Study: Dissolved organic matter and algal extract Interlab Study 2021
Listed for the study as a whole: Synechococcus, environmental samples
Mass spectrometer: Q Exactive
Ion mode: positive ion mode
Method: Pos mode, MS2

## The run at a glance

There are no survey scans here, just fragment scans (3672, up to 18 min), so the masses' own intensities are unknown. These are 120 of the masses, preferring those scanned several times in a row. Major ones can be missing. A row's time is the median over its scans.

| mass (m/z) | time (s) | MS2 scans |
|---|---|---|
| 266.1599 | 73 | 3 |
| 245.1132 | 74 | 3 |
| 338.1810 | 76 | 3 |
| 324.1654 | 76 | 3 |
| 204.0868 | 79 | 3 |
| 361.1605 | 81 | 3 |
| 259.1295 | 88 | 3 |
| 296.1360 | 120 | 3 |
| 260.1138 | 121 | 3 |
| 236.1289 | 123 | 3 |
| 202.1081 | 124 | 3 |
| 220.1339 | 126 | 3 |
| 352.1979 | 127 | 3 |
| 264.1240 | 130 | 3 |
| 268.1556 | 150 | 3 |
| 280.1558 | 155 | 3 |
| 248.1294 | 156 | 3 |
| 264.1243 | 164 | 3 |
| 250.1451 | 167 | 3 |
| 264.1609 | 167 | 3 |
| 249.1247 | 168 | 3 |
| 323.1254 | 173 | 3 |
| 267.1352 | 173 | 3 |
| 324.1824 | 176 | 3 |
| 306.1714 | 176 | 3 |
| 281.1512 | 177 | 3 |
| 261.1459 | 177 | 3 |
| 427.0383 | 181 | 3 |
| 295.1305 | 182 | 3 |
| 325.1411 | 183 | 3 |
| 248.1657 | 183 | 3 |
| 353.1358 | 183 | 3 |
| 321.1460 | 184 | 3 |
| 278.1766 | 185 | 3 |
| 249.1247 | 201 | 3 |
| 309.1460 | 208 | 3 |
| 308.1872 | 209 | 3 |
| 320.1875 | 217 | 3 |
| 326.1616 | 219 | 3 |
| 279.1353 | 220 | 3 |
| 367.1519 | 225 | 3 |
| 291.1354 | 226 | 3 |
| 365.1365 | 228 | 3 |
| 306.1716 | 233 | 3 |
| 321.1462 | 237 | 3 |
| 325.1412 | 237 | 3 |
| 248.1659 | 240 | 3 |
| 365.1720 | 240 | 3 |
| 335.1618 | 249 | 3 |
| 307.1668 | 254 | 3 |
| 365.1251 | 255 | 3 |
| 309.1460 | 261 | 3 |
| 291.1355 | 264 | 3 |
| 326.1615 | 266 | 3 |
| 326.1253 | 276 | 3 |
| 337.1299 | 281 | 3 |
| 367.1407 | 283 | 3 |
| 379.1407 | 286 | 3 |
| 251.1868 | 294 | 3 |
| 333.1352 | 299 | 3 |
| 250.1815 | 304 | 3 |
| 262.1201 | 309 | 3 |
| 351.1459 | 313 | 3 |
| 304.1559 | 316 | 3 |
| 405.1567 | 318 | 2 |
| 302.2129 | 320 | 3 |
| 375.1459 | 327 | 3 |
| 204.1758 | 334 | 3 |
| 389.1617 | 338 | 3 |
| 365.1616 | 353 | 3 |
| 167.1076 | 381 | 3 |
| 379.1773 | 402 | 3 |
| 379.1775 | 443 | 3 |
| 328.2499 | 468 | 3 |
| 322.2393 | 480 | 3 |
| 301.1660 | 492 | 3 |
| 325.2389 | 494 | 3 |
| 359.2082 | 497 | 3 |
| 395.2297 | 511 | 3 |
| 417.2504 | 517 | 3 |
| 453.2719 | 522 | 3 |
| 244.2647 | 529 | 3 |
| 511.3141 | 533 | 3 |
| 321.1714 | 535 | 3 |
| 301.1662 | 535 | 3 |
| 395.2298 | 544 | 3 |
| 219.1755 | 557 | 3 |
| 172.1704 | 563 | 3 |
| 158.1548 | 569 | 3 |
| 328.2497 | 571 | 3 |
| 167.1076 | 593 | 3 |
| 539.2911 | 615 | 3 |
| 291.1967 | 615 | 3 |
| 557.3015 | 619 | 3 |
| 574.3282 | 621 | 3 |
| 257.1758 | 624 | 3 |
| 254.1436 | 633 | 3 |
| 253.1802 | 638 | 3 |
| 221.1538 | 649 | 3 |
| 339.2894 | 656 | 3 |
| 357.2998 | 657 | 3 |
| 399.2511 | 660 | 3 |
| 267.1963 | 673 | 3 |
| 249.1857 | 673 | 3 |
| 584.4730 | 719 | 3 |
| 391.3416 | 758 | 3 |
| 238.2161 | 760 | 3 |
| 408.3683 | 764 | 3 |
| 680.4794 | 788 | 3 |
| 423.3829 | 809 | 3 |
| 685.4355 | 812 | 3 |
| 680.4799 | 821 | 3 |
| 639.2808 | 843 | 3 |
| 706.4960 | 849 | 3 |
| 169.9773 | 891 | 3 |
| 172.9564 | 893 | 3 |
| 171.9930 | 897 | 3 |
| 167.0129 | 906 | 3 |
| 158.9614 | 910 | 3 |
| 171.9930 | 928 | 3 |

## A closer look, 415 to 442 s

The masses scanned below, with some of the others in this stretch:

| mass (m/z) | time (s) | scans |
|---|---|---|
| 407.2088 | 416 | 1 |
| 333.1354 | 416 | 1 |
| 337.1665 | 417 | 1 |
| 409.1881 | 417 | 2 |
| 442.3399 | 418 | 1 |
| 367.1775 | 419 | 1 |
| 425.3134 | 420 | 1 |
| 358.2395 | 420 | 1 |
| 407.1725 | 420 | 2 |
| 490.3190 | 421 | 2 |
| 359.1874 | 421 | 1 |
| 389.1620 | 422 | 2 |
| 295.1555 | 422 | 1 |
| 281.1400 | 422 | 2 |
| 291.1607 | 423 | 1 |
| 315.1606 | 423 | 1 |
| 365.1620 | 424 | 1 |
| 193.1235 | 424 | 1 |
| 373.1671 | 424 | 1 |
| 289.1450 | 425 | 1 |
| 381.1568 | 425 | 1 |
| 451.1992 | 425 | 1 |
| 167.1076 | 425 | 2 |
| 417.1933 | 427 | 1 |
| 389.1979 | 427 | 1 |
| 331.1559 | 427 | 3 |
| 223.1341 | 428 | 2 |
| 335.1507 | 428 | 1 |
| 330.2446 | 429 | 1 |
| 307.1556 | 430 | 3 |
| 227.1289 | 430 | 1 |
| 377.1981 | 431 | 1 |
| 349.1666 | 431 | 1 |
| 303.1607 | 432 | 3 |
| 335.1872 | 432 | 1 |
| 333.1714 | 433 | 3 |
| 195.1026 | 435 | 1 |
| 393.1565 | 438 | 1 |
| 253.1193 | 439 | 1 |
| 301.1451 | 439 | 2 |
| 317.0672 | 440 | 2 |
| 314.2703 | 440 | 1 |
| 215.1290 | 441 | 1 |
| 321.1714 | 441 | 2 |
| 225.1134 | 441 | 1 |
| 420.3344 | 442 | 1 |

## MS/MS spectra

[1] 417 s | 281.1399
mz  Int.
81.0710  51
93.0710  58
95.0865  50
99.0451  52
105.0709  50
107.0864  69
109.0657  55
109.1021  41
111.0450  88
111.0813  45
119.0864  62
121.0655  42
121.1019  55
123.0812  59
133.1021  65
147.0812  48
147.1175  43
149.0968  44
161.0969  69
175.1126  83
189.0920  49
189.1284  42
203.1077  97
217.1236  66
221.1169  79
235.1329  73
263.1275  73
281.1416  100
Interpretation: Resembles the [M+H-H2O]+ spectrum of artemisinin (CC1CCC2C(C)C(=O)OC3OC4(C)CCC1C32OO4, m/z 265.1434); the precursor differs by +O. Ion formula C15H21O5+. The scaffold is a hypothesis.
Peaks: 281.1416: C15H21O5+ (precursor); 235.1329: C14H19O3+ (CH2O2 lost); 217.1236: C14H17O2+ (CH2O2 + H2O lost); 203.1077: C13H15O2+ (C2H6O3 lost); 189.1284: C13H17O+ (C2H4O4 lost); 189.0920: C12H13O2+ (C3H8O3 lost); 175.1126: C12H15O+ (C3H6O4 lost); 161.0969: C11H13O+ (C4H8O4 lost); 149.0968: C10H13O+ (C5H8O4 lost); 147.0812: C10H11O+ (C5H10O4 lost); 121.0655: C8H9O+ (C7H12O4 lost); 119.0864: C9H11+ (C6H10O5 lost); 111.0813: C7H11O+ (C8H10O4 lost); 111.0450: C6H7O2+ (C9H14O3 lost); 109.0657: C7H9O+ (C8H12O4 lost); 107.0864: C8H11+ (C7H10O5 lost); 105.0709: C8H9+ (C7H12O5 lost); 95.0865: C7H11+ (C8H10O5 lost); 93.0710: C7H9+ (C8H12O5 lost); 81.0710: C6H9+

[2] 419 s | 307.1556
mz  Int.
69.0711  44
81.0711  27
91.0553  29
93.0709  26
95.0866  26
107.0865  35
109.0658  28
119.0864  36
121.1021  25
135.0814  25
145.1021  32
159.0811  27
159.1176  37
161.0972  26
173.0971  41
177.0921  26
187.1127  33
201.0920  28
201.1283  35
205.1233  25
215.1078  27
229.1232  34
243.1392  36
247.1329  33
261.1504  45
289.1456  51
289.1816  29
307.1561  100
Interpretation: Likely formula C17H22O5 ([M+H]+, ion C17H23O5+).
Peaks: 307.1561: C17H23O5+ (precursor); 289.1456: C17H21O4+ (H2O lost); 261.1504: C16H21O3+ (CH2O2 lost); 247.1329: C15H19O3+ (C2H4O2 lost); 243.1392: C16H19O2+ (CH2O2 + H2O lost); 229.1232: C15H17O2+ (C2H6O3 lost); 215.1078: C14H15O2+ (C3H8O3 lost); 205.1233: C13H17O2+ (C4H6O3 lost); 201.1283: C14H17O+ (C3H6O4 lost); 201.0920: C13H13O2+ (C4H10O3 lost); 187.1127: C13H15O+ (C4H8O4 lost); 177.0921: C11H13O2+ (C6H10O3 lost); 173.0971: C12H13O+ (C5H10O4 lost); 161.0972: C11H13O+ (C6H10O4 lost); 159.1176: C12H15+ (C5H8O5 lost); 159.0811: C11H11O+ (C6H12O4 lost); 145.1021: C11H13+ (C6H10O5 lost); 119.0864: C9H11+ (C8H12O5 lost); 109.0658: C7H9O+ (C10H14O4 lost); 107.0865: C8H11+; 95.0866: C7H11+; 93.0709: C7H9+; 91.0553: C7H7+; 81.0711: C6H9+; 69.0711: C5H9+

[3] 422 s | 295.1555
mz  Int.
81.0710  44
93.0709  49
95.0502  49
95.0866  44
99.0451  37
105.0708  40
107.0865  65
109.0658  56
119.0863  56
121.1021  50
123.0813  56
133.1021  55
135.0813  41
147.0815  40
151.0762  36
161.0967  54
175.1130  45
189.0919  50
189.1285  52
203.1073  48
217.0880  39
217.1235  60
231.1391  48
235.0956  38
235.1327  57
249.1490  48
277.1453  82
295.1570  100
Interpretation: Likely formula C16H22O5 ([M+H]+, ion C16H23O5+).
Peaks: 295.1570: C16H23O5+ (precursor); 277.1453: C16H21O4+ (H2O lost); 249.1490: C15H21O3+ (CH2O2 lost); 231.1391: C15H19O2+ (CH2O2 + H2O lost); 217.1235: C14H17O2+ (C2H6O3 lost); 217.0880: C13H13O3+; 203.1073: C13H15O2+ (C3H8O3 lost); 189.1285: C13H17O+ (C3H6O4 lost); 189.0919: C12H13O2+ (C4H10O3 lost); 175.1130: C12H15O+ (C4H8O4 lost); 161.0967: C11H13O+ (C5H10O4 lost); 151.0762: C9H11O2+ (C7H12O3 lost); 147.0815: C10H11O+ (C6H12O4 lost); 119.0863: C9H11+ (C7H12O5 lost); 109.0658: C7H9O+ (C9H14O4 lost); 107.0865: C8H11+ (C8H12O5 lost); 105.0708: C8H9+ (C8H14O5 lost); 99.0451: C5H7O2+ (C11H16O3 lost); 95.0866: C7H11+; 95.0502: C6H7O+; 93.0709: C7H9+; 81.0710: C6H9+

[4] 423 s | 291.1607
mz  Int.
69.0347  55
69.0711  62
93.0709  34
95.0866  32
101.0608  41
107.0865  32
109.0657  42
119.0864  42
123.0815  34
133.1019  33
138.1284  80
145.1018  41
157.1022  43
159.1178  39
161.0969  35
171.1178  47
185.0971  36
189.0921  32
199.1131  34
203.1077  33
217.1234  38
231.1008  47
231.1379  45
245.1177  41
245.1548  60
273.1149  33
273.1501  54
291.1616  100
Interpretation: Likely formula C17H22O4 ([M+H]+, ion C17H23O4+).
Peaks: 291.1616: C17H23O4+ (precursor); 273.1501: C17H21O3+ (H2O lost); 245.1548: C16H21O2+ (CH2O2 lost); 245.1177: C15H17O3+ (C2H6O lost); 231.1379: C15H19O2+ (C2H4O2 lost); 217.1234: C14H17O2+ (C3H6O2 lost); 203.1077: C13H15O2+ (C4H8O2 lost); 199.1131: C14H15O+ (C3H8O3 lost); 189.0921: C12H13O2+ (C5H10O2 lost); 185.0971: C13H13O+ (C4H10O3 lost); 171.1178: C13H15+ (C4H8O4 lost); 161.0969: C11H13O+ (C6H10O3 lost); 159.1178: C12H15+ (C5H8O4 lost); 157.1022: C12H13+ (C5H10O4 lost); 145.1018: C11H13+ (C6H10O4 lost); 119.0864: C9H11+ (C8H12O4 lost); 109.0657: C7H9O+ (C10H14O3 lost); 107.0865: C8H11+ (C9H12O4 lost); 101.0608: C5H9O2+ (C12H14O2 lost); 95.0866: C7H11+ (C10H12O4 lost); 93.0709: C7H9+ (C10H14O4 lost); 69.0711: C5H9+; 69.0347: C4H5O+

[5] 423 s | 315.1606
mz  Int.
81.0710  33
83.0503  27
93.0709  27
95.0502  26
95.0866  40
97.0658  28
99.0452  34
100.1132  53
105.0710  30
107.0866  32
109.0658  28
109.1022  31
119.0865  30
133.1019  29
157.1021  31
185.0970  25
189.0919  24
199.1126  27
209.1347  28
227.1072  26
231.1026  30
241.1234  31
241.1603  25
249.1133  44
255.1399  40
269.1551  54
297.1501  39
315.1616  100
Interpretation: Ion formula C19H23O4+; adduct and structure open.
Peaks: 315.1616: C19H23O4+ (precursor); 297.1501: C19H21O3+ (H2O lost); 269.1551: C18H21O2+ (CH2O2 lost); 255.1399: C17H19O2+ (C2H4O2 lost); 249.1133: C14H17O4+ (C5H6 lost); 241.1603: C17H21O+ (C2H2O3 lost); 241.1234: C16H17O2+ (C3H6O2 lost); 231.1026: C14H15O3+ (C5H8O lost); 227.1072: C15H15O2+ (C4H8O2 lost); 209.1347: C16H17+ (C3H6O4 lost); 199.1126: C14H15O+ (C5H8O3 lost); 189.0919: C12H13O2+ (C7H10O2 lost); 185.0970: C13H13O+ (C6H10O3 lost); 157.1021: C12H13+ (C7H10O4 lost); 119.0865: C9H11+ (C10H12O4 lost); 109.1022: C8H13+; 109.0658: C7H9O+; 107.0866: C8H11+; 105.0710: C8H9+; 99.0452: C5H7O2+; 97.0658: C6H9O+; 95.0866: C7H11+; 95.0502: C6H7O+; 93.0709: C7H9+; 83.0503: C5H7O+; 81.0710: C6H9+

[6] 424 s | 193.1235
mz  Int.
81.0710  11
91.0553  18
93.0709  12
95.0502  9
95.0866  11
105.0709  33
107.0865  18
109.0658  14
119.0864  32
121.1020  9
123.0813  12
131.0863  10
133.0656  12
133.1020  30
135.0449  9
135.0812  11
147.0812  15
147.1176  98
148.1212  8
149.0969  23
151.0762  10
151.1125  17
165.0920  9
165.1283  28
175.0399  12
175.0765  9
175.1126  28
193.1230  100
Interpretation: Ion formula C12H17O2+; adduct and structure open.
Peaks: 193.1230: C12H17O2+ (precursor); 175.1126: C12H15O+ (H2O lost); 165.1283: C11H17O+ (CO lost); 165.0920: C10H13O2+ (C2H4 lost); 151.1125: C10H15O+ (C2H2O lost); 151.0762: C9H11O2+ (C3H6 lost); 149.0969: C10H13O+ (C2H4O lost); 147.1176: C11H15+ (CH2O2 lost); 147.0812: C10H11O+ (C2H6O lost); 135.0449: C8H7O2+ (C4H10 lost); 133.0656: C9H9O+ (C3H8O lost); 131.0863: C10H11+ (C2H6O2 lost); 119.0864: C9H11+ (C3H6O2 lost); 109.0658: C7H9O+ (C5H8O lost); 107.0865: C8H11+ (C4H6O2 lost); 105.0709: C8H9+ (C4H8O2 lost); 95.0866: C7H11+ (C5H6O2 lost); 95.0502: C6H7O+ (C6H10O lost); 93.0709: C7H9+ (C5H8O2 lost); 91.0553: C7H7+ (C5H10O2 lost); 81.0710: C6H9+ (C6H8O2 lost)

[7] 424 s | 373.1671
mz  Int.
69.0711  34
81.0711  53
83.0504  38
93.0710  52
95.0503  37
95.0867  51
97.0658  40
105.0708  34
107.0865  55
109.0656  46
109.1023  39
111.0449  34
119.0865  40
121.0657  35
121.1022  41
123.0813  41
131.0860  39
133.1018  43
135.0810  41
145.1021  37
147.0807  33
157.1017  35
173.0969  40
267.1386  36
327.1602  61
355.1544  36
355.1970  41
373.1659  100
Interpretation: Ion formula C21H25O6+; adduct and structure open.
Peaks: 373.1659: C21H25O6+ (precursor); 355.1544: C21H23O5+ (H2O lost); 327.1602: C20H23O4+ (CH2O2 lost); 267.1386: C18H19O2+ (C3H6O4 lost); 173.0969: C12H13O+; 157.1017: C12H13+; 147.0807: C10H11O+; 145.1021: C11H13+; 131.0860: C10H11+; 121.0657: C8H9O+; 119.0865: C9H11+; 111.0449: C6H7O2+; 109.1023: C8H13+; 109.0656: C7H9O+; 107.0865: C8H11+; 105.0708: C8H9+; 97.0658: C6H9O+; 95.0867: C7H11+; 95.0503: C6H7O+; 93.0710: C7H9+; 83.0504: C5H7O+; 81.0711: C6H9+; 69.0711: C5H9+

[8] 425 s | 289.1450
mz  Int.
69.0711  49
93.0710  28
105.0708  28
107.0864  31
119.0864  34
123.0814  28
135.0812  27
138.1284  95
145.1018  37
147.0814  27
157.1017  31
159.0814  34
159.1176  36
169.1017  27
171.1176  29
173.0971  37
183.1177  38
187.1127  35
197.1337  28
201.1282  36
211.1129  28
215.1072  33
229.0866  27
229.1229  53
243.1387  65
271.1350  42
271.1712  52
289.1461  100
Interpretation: Ion formula C17H21O4+; adduct and structure open.
Peaks: 289.1461: C17H21O4+ (precursor); 271.1350: C17H19O3+ (H2O lost); 243.1387: C16H19O2+ (CH2O2 lost); 229.1229: C15H17O2+ (C2H4O2 lost); 229.0866: C14H13O3+ (C3H8O lost); 215.1072: C14H15O2+ (C3H6O2 lost); 211.1129: C15H15O+ (C2H6O3 lost); 201.1282: C14H17O+ (C3H4O3 lost); 197.1337: C15H17+ (C2H4O4 lost); 187.1127: C13H15O+ (C4H6O3 lost); 183.1177: C14H15+ (C3H6O4 lost); 173.0971: C12H13O+ (C5H8O3 lost); 171.1176: C13H15+ (C4H6O4 lost); 169.1017: C13H13+ (C4H8O4 lost); 159.1176: C12H15+ (C5H6O4 lost); 159.0814: C11H11O+ (C6H10O3 lost); 157.1017: C12H13+ (C5H8O4 lost); 147.0814: C10H11O+ (C7H10O3 lost); 145.1018: C11H13+ (C6H8O4 lost); 119.0864: C9H11+ (C8H10O4 lost); 107.0864: C8H11+ (C9H10O4 lost); 105.0708: C8H9+ (C9H12O4 lost); 93.0710: C7H9+ (C10H12O4 lost); 69.0711: C5H9+

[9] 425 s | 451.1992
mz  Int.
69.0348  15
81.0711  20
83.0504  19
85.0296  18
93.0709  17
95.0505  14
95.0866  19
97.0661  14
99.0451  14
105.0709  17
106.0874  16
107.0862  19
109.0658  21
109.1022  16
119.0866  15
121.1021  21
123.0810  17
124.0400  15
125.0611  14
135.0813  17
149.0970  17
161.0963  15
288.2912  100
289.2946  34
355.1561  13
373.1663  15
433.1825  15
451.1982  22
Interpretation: Likely formula C23H30O9 ([M+H]+, ion C23H31O9+).
Peaks: 451.1982: C23H31O9+ (precursor); 373.1663: C21H25O6+ (C2H6O3 lost); 355.1561: C21H23O5+; 161.0963: C11H13O+; 149.0970: C10H13O+; 125.0611: C7H9O2+; 119.0866: C9H11+; 109.1022: C8H13+; 109.0658: C7H9O+; 107.0862: C8H11+; 105.0709: C8H9+; 99.0451: C5H7O2+; 97.0661: C6H9O+; 95.0866: C7H11+; 95.0505: C6H7O+; 93.0709: C7H9+; 85.0296: C4H5O2+; 83.0504: C5H7O+; 81.0711: C6H9+; 69.0348: C4H5O+

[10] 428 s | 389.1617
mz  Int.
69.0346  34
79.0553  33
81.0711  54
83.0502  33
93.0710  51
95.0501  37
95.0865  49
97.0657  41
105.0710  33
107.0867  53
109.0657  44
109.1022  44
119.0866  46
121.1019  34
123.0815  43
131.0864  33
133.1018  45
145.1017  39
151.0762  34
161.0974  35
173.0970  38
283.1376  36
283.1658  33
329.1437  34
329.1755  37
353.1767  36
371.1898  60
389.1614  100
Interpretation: Ion formula probably C21H25O7+.
Peaks: 389.1614: C21H25O7+ (precursor); 173.0970: C12H13O+; 161.0974: C11H13O+; 151.0762: C9H11O2+; 145.1017: C11H13+; 131.0864: C10H11+; 119.0866: C9H11+; 109.1022: C8H13+; 109.0657: C7H9O+; 107.0867: C8H11+; 105.0710: C8H9+; 97.0657: C6H9O+; 95.0865: C7H11+; 95.0501: C6H7O+; 93.0710: C7H9+; 83.0502: C5H7O+; 81.0711: C6H9+; 79.0553: C6H7+; 69.0346: C4H5O+

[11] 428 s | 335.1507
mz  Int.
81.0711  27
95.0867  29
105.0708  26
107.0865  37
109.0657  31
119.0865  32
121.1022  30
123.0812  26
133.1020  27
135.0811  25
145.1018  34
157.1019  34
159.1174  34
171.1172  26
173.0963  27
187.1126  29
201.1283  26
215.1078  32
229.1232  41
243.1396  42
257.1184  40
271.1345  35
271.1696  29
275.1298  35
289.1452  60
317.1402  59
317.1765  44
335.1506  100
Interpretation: Likely formula C18H22O6 ([M+H]+, ion C18H23O6+).
Peaks: 335.1506: C18H23O6+ (precursor); 317.1402: C18H21O5+ (H2O lost); 289.1452: C17H21O4+ (CH2O2 lost); 275.1298: C16H19O4+ (C2H4O2 lost); 271.1345: C17H19O3+ (CH2O2 + H2O lost); 257.1184: C16H17O3+ (C2H6O3 lost); 243.1396: C16H19O2+ (C2H4O4 lost); 229.1232: C15H17O2+ (C3H6O4 lost); 215.1078: C14H15O2+ (C4H8O4 lost); 201.1283: C14H17O+ (C4H6O5 lost); 187.1126: C13H15O+ (C5H8O5 lost); 173.0963: C12H13O+ (C6H10O5 lost); 171.1172: C13H15+ (C5H8O6 lost); 159.1174: C12H15+ (C6H8O6 lost); 157.1019: C12H13+ (C6H10O6 lost); 145.1018: C11H13+ (C7H10O6 lost); 119.0865: C9H11+; 109.0657: C7H9O+; 107.0865: C8H11+; 105.0708: C8H9+; 95.0867: C7H11+; 81.0711: C6H9+

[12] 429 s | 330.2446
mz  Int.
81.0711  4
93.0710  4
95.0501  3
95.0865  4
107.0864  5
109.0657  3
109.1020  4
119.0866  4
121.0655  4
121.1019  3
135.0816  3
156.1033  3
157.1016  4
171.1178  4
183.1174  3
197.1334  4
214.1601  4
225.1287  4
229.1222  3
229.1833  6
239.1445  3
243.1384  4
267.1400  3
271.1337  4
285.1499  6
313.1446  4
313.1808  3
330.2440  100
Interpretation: Ion formula probably C21H32NO2+.
Peaks: 330.2440: C21H32NO2+ (precursor); 243.1384: C16H19O2+ (C5H13N lost); 229.1833: C16H23N+•; 229.1222: C15H17O2+ (C6H15N lost); 214.1601: C15H20N+ (C6H12O2 lost); 197.1334: C15H17+ (C6H15NO2 lost); 183.1174: C14H15+ (C7H17NO2 lost); 171.1178: C13H15+ (C8H17NO2 lost); 157.1016: C12H13+ (C9H19NO2 lost); 156.1033: C8H14NO2+ (C13H18 lost); 121.0655: C8H9O+; 119.0866: C9H11+; 109.1020: C8H13+; 109.0657: C7H9O+; 107.0864: C8H11+; 95.0865: C7H11+; 95.0501: C6H7O+; 93.0710: C7H9+; 81.0711: C6H9+

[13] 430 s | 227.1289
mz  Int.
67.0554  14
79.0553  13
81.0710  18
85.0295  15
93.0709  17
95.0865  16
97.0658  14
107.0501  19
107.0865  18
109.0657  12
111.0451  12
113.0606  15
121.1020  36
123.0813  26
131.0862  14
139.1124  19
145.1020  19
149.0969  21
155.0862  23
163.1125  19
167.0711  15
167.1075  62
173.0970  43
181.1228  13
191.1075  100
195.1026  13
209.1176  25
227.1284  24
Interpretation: Likely formula C12H18O4 ([M+H]+, ion C12H19O4+).
Peaks: 227.1284: C12H19O4+ (precursor); 209.1176: C12H17O3+ (H2O lost); 195.1026: C11H15O3+ (CH4O lost); 191.1075: C12H15O2+ (2 H2O lost); 181.1228: C11H17O2+ (CH2O2 lost); 173.0970: C12H13O+ (3 H2O lost); 167.1075: C10H15O2+ (C2H4O2 lost); 167.0711: C9H11O3+ (C3H8O lost); 163.1125: C11H15O+ (CH2O2 + H2O lost); 155.0862: C12H11+; 149.0969: C10H13O+ (C2H6O3 lost); 145.1020: C11H13+; 139.1124: C9H15O+ (C3H4O3 lost); 131.0862: C10H11+; 113.0606: C6H9O2+ (C6H10O2 lost); 111.0451: C6H7O2+ (C6H12O2 lost); 109.0657: C7H9O+ (C5H10O3 lost); 107.0865: C8H11+ (C4H8O4 lost); 107.0501: C7H7O+ (C5H12O3 lost); 97.0658: C6H9O+ (C6H10O3 lost); 95.0865: C7H11+ (C5H8O4 lost); 93.0709: C7H9+ (C5H10O4 lost); 85.0295: C4H5O2+ (C8H14O2 lost); 81.0710: C6H9+ (C6H10O4 lost); 79.0553: C6H7+ (C6H12O4 lost); 67.0554: C5H7+ (C7H12O4 lost)

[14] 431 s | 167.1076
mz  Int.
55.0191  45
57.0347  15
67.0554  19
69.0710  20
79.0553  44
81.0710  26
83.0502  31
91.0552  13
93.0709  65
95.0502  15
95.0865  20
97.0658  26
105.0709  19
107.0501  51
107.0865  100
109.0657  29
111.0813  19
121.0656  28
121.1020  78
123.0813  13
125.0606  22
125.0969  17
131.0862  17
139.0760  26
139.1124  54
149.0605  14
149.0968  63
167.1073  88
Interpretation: Ion formula C10H15O2+; adduct and structure open.
Peaks: 167.1073: C10H15O2+ (precursor); 149.0968: C10H13O+ (H2O lost); 139.1124: C9H15O+ (CO lost); 139.0760: C8H11O2+ (C2H4 lost); 131.0862: C10H11+ (2 H2O lost); 125.0969: C8H13O+ (C2H2O lost); 125.0606: C7H9O2+ (C3H6 lost); 121.0656: C8H9O+ (C2H6O lost); 111.0813: C7H11O+ (C3H4O lost); 109.0657: C7H9O+ (C3H6O lost); 107.0865: C8H11+ (C2H4O2 lost); 107.0501: C7H7O+ (C3H8O lost); 105.0709: C8H9+ (C2H6O2 lost); 97.0658: C6H9O+ (C4H6O lost); 95.0865: C7H11+ (C3H4O2 lost); 95.0502: C6H7O+ (C4H8O lost); 93.0709: C7H9+ (C3H6O2 lost); 91.0552: C7H7+ (C3H8O2 lost); 83.0502: C5H7O+ (C5H8O lost); 81.0710: C6H9+ (C4H6O2 lost); 79.0553: C6H7+ (C4H8O2 lost); 69.0710: C5H9+ (C5H6O2 lost); 67.0554: C5H7+ (C5H8O2 lost); 57.0347: C3H5O+ (C7H10O lost); 55.0191: C3H3O+ (C7H12O lost)

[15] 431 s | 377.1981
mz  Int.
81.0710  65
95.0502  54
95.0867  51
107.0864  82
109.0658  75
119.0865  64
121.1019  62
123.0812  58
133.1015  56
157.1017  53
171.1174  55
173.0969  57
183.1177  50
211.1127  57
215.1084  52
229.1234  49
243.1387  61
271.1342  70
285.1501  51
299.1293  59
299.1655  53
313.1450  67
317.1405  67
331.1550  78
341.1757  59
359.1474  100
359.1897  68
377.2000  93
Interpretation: Likely formula C21H28O6 ([M+H]+, ion C21H29O6+).
Peaks: 377.2000: C21H29O6+ (precursor); 359.1897: C21H27O5+ (H2O lost); 341.1757: C21H25O4+ (2 H2O lost); 331.1550: C19H23O5+ (C2H6O lost); 317.1405: C18H21O5+ (C3H8O lost); 313.1450: C19H21O4+; 299.1655: C19H23O3+ (C2H6O3 lost); 299.1293: C18H19O4+; 285.1501: C18H21O3+ (C3H8O3 lost); 271.1342: C17H19O3+ (C4H10O3 lost); 243.1387: C16H19O2+ (C5H10O4 lost); 229.1234: C15H17O2+ (C6H12O4 lost); 215.1084: C14H15O2+ (C7H14O4 lost); 211.1127: C15H15O+ (C6H14O5 lost); 183.1177: C14H15+ (C7H14O6 lost); 173.0969: C12H13O+; 171.1174: C13H15+; 157.1017: C12H13+; 119.0865: C9H11+; 109.0658: C7H9O+; 107.0864: C8H11+; 95.0867: C7H11+; 95.0502: C6H7O+; 81.0710: C6H9+

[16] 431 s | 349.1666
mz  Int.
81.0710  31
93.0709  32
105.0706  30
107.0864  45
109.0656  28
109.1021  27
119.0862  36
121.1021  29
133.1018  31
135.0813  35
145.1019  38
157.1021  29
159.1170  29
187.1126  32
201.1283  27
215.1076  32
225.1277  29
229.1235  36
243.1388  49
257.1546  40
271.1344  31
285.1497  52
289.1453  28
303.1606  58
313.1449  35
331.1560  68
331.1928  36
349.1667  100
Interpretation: Likely formula C19H24O6 ([M+H]+, ion C19H25O6+).
Peaks: 349.1667: C19H25O6+ (precursor); 331.1560: C19H23O5+ (H2O lost); 313.1449: C19H21O4+ (2 H2O lost); 303.1606: C18H23O4+ (CH2O2 lost); 289.1453: C17H21O4+ (C2H4O2 lost); 285.1497: C18H21O3+ (CH2O2 + H2O lost); 271.1344: C17H19O3+ (C2H6O3 lost); 257.1546: C17H21O2+ (C2H4O4 lost); 243.1388: C16H19O2+ (C3H6O4 lost); 229.1235: C15H17O2+ (C4H8O4 lost); 225.1277: C16H17O+ (C3H8O5 lost); 215.1076: C14H15O2+ (C5H10O4 lost); 201.1283: C14H17O+ (C5H8O5 lost); 187.1126: C13H15O+ (C6H10O5 lost); 159.1170: C12H15+ (C7H10O6 lost); 157.1021: C12H13+ (C7H12O6 lost); 145.1019: C11H13+; 119.0862: C9H11+; 109.1021: C8H13+; 109.0656: C7H9O+; 107.0864: C8H11+; 105.0706: C8H9+; 93.0709: C7H9+; 81.0710: C6H9+

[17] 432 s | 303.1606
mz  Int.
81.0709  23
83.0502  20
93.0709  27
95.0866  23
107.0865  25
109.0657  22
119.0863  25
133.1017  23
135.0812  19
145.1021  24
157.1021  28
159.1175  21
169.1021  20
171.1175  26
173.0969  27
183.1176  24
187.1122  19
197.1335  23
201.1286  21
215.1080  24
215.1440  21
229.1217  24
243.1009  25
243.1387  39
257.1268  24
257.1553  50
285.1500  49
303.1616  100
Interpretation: Ion formula C18H23O4+; adduct and structure open.
Peaks: 303.1616: C18H23O4+ (precursor); 285.1500: C18H21O3+ (H2O lost); 257.1553: C17H21O2+ (CH2O2 lost); 243.1387: C16H19O2+ (C2H4O2 lost); 215.1440: C15H19O+ (C3H4O3 lost); 215.1080: C14H15O2+ (C4H8O2 lost); 201.1286: C14H17O+ (C4H6O3 lost); 197.1335: C15H17+ (C3H6O4 lost); 187.1122: C13H15O+ (C5H8O3 lost); 183.1176: C14H15+ (C4H8O4 lost); 173.0969: C12H13O+ (C6H10O3 lost); 171.1175: C13H15+ (C5H8O4 lost); 169.1021: C13H13+ (C5H10O4 lost); 159.1175: C12H15+ (C6H8O4 lost); 157.1021: C12H13+ (C6H10O4 lost); 145.1021: C11H13+ (C7H10O4 lost); 119.0863: C9H11+ (C9H12O4 lost); 109.0657: C7H9O+ (C11H14O3 lost); 107.0865: C8H11+ (C10H12O4 lost); 95.0866: C7H11+; 93.0709: C7H9+; 83.0502: C5H7O+; 81.0709: C6H9+

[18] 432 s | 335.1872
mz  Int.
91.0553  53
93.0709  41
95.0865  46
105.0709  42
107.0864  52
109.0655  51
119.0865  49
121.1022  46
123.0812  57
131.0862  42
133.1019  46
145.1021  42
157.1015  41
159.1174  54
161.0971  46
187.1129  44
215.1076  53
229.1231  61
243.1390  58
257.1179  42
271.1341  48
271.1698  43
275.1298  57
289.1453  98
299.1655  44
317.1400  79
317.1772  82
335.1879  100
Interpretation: Ion formula C19H27O5+; adduct and structure open.
Peaks: 335.1879: C19H27O5+ (precursor); 317.1772: C19H25O4+ (H2O lost); 299.1655: C19H23O3+ (2 H2O lost); 289.1453: C17H21O4+ (C2H6O lost); 275.1298: C16H19O4+ (C3H8O lost); 271.1698: C18H23O2+ (CH2O2 + H2O lost); 271.1341: C17H19O3+; 257.1179: C16H17O3+; 243.1390: C16H19O2+ (C3H8O3 lost); 229.1231: C15H17O2+ (C4H10O3 lost); 215.1076: C14H15O2+ (C5H12O3 lost); 187.1129: C13H15O+ (C6H12O4 lost); 161.0971: C11H13O+ (C8H14O4 lost); 159.1174: C12H15+ (C7H12O5 lost); 157.1015: C12H13+ (C7H14O5 lost); 145.1021: C11H13+ (C8H14O5 lost); 131.0862: C10H11+; 119.0865: C9H11+; 109.0655: C7H9O+; 107.0864: C8H11+; 105.0709: C8H9+; 95.0865: C7H11+; 93.0709: C7H9+; 91.0553: C7H7+

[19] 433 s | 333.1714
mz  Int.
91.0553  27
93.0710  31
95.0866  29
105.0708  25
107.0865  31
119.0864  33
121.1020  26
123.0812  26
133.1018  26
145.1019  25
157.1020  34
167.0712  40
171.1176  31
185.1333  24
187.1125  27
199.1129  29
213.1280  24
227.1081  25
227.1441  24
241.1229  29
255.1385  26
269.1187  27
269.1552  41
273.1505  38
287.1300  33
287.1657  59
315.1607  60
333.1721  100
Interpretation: Ion formula C19H25O5+; adduct and structure open.
Peaks: 333.1721: C19H25O5+ (precursor); 315.1607: C19H23O4+ (H2O lost); 287.1657: C18H23O3+ (CH2O2 lost); 287.1300: C17H19O4+ (C2H6O lost); 273.1505: C17H21O3+ (C2H4O2 lost); 269.1552: C18H21O2+ (CH2O2 + H2O lost); 269.1187: C17H17O3+; 255.1385: C17H19O2+ (C2H6O3 lost); 241.1229: C16H17O2+ (C3H8O3 lost); 227.1441: C16H19O+ (C3H6O4 lost); 227.1081: C15H15O2+ (C4H10O3 lost); 213.1280: C15H17O+ (C4H8O4 lost); 199.1129: C14H15O+ (C5H10O4 lost); 187.1125: C13H15O+ (C6H10O4 lost); 185.1333: C14H17+ (C5H8O5 lost); 171.1176: C13H15+ (C6H10O5 lost); 167.0712: C9H11O3+ (C10H14O2 lost); 157.1020: C12H13+ (C7H12O5 lost); 145.1019: C11H13+ (C8H12O5 lost); 119.0864: C9H11+; 107.0865: C8H11+; 105.0708: C8H9+; 95.0866: C7H11+; 93.0710: C7H9+; 91.0553: C7H7+

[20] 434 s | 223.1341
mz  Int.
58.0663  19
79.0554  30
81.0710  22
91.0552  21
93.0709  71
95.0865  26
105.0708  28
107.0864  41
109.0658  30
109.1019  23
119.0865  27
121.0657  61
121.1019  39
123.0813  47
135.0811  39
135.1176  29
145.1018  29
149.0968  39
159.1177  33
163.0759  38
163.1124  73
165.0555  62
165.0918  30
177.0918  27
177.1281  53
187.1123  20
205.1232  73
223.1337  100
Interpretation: Ion formula C13H19O3+; adduct and structure open.
Peaks: 223.1337: C13H19O3+ (precursor); 205.1232: C13H17O2+ (H2O lost); 187.1123: C13H15O+ (2 H2O lost); 177.1281: C12H17O+ (CH2O2 lost); 177.0918: C11H13O2+ (C2H6O lost); 165.0918: C10H13O2+ (C3H6O lost); 165.0555: C9H9O3+ (C4H10 lost); 163.1124: C11H15O+ (C2H4O2 lost); 163.0759: C10H11O2+ (C3H8O lost); 159.1177: C12H15+ (CH2O2 + H2O lost); 149.0968: C10H13O+ (C3H6O2 lost); 145.1018: C11H13+ (C2H6O3 lost); 135.1176: C10H15+ (C3H4O3 lost); 121.0657: C8H9O+ (C5H10O2 lost); 119.0865: C9H11+ (C4H8O3 lost); 109.1019: C8H13+ (C5H6O3 lost); 109.0658: C7H9O+ (C6H10O2 lost); 107.0864: C8H11+ (C5H8O3 lost); 105.0708: C8H9+ (C5H10O3 lost); 95.0865: C7H11+ (C6H8O3 lost); 93.0709: C7H9+ (C6H10O3 lost); 91.0552: C7H7+ (C6H12O3 lost); 81.0710: C6H9+ (C7H10O3 lost); 79.0554: C6H7+ (C7H12O3 lost)

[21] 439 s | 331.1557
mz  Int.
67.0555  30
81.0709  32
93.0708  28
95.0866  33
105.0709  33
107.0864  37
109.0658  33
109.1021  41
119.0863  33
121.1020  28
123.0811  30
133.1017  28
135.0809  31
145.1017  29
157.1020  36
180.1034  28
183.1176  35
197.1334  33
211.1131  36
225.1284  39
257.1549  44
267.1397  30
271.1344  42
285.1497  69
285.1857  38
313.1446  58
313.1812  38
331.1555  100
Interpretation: Ion formula C19H23O5+; adduct and structure open.
Peaks: 331.1555: C19H23O5+ (precursor); 313.1446: C19H21O4+ (H2O lost); 285.1497: C18H21O3+ (CH2O2 lost); 271.1344: C17H19O3+ (C2H4O2 lost); 267.1397: C18H19O2+ (CH2O2 + H2O lost); 257.1549: C17H21O2+ (C2H2O3 lost); 225.1284: C16H17O+ (C3H6O4 lost); 211.1131: C15H15O+ (C4H8O4 lost); 197.1334: C15H17+ (C4H6O5 lost); 183.1176: C14H15+ (C5H8O5 lost); 157.1020: C12H13+ (C7H10O5 lost); 145.1017: C11H13+ (C8H10O5 lost); 119.0863: C9H11+; 109.1021: C8H13+; 109.0658: C7H9O+; 107.0864: C8H11+; 105.0709: C8H9+; 95.0866: C7H11+; 93.0708: C7H9+; 81.0709: C6H9+; 67.0555: C5H7+

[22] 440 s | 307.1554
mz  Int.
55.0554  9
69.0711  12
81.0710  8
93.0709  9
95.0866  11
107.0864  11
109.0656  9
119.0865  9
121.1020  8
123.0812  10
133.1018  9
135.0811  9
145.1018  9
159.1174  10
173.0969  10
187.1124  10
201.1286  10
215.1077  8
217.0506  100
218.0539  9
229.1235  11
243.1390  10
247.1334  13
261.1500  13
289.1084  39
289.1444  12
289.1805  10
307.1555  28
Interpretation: Likely formula C17H22O5 ([M+H]+, ion C17H23O5+).

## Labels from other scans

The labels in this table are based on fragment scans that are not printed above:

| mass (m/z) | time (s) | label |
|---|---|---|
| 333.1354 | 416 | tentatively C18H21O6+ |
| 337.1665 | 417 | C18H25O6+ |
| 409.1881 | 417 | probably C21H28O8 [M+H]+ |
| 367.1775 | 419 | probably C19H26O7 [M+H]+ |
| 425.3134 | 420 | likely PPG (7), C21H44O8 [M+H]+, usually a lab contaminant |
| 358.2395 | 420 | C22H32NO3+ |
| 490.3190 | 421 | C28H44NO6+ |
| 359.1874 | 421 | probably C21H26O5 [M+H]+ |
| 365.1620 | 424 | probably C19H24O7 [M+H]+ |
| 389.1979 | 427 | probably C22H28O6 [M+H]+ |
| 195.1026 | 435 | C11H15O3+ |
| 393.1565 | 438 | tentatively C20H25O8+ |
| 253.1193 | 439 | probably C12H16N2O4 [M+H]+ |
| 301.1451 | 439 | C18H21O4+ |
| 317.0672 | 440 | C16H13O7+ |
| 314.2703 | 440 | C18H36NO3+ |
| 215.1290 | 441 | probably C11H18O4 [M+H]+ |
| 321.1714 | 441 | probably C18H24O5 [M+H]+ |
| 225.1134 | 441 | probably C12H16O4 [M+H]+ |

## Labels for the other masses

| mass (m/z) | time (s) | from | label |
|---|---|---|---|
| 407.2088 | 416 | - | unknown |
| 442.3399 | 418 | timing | probably [M+NH4]+ of the molecule that gives 425.3134 (likely PPG (7)), usually a lab contaminant |
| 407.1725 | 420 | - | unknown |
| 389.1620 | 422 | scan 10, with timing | tentatively C21H25O7+, though it may just be [M+Na]+ of the molecule that gives 367.1775 (C19H26O7) |
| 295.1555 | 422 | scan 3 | probably C16H22O5 [M+H]+ |
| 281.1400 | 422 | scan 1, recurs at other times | C15H21O5+ (perhaps background, or a peak's tail) |
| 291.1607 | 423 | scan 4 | probably C17H22O4 [M+H]+ |
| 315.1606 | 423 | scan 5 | C19H23O4+ |
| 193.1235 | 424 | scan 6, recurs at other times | C12H17O2+ (perhaps background, or a peak's tail) |
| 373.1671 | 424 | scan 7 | C21H25O6+ |
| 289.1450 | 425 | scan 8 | C17H21O4+ |
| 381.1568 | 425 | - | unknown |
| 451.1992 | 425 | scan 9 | probably C23H30O9 [M+H]+ |
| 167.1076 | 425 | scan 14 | C10H15O2+ |
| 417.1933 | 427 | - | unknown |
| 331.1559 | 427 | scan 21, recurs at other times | C19H23O5+ (perhaps background, or a peak's tail) |
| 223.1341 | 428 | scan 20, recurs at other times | C13H19O3+ (perhaps background, or a peak's tail) |
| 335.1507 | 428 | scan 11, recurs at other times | probably C18H22O6 [M+H]+ (perhaps background, or a peak's tail) |
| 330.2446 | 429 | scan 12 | tentatively C21H32NO2+ |
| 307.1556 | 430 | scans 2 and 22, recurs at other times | probably C17H22O5 [M+H]+ (perhaps background, or a peak's tail) |
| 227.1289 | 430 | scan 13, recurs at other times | probably C12H18O4 [M+H]+ (perhaps background, or a peak's tail) |
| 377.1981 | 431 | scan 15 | probably C21H28O6 [M+H]+ |
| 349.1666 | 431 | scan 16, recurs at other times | probably C19H24O6 [M+H]+ (perhaps background, or a peak's tail) |
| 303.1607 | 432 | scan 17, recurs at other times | C18H23O4+ (perhaps background, or a peak's tail) |
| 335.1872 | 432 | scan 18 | C19H27O5+ |
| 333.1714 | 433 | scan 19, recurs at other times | C19H25O5+ (perhaps background, or a peak's tail) |
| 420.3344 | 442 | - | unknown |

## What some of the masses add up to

- At 420 s, 2 masses probably come from one molecule, likely PPG (7) (C21H44O8), usually a lab contaminant: 425.3134 [M+H]+ and 442.3399 [M+NH4]+.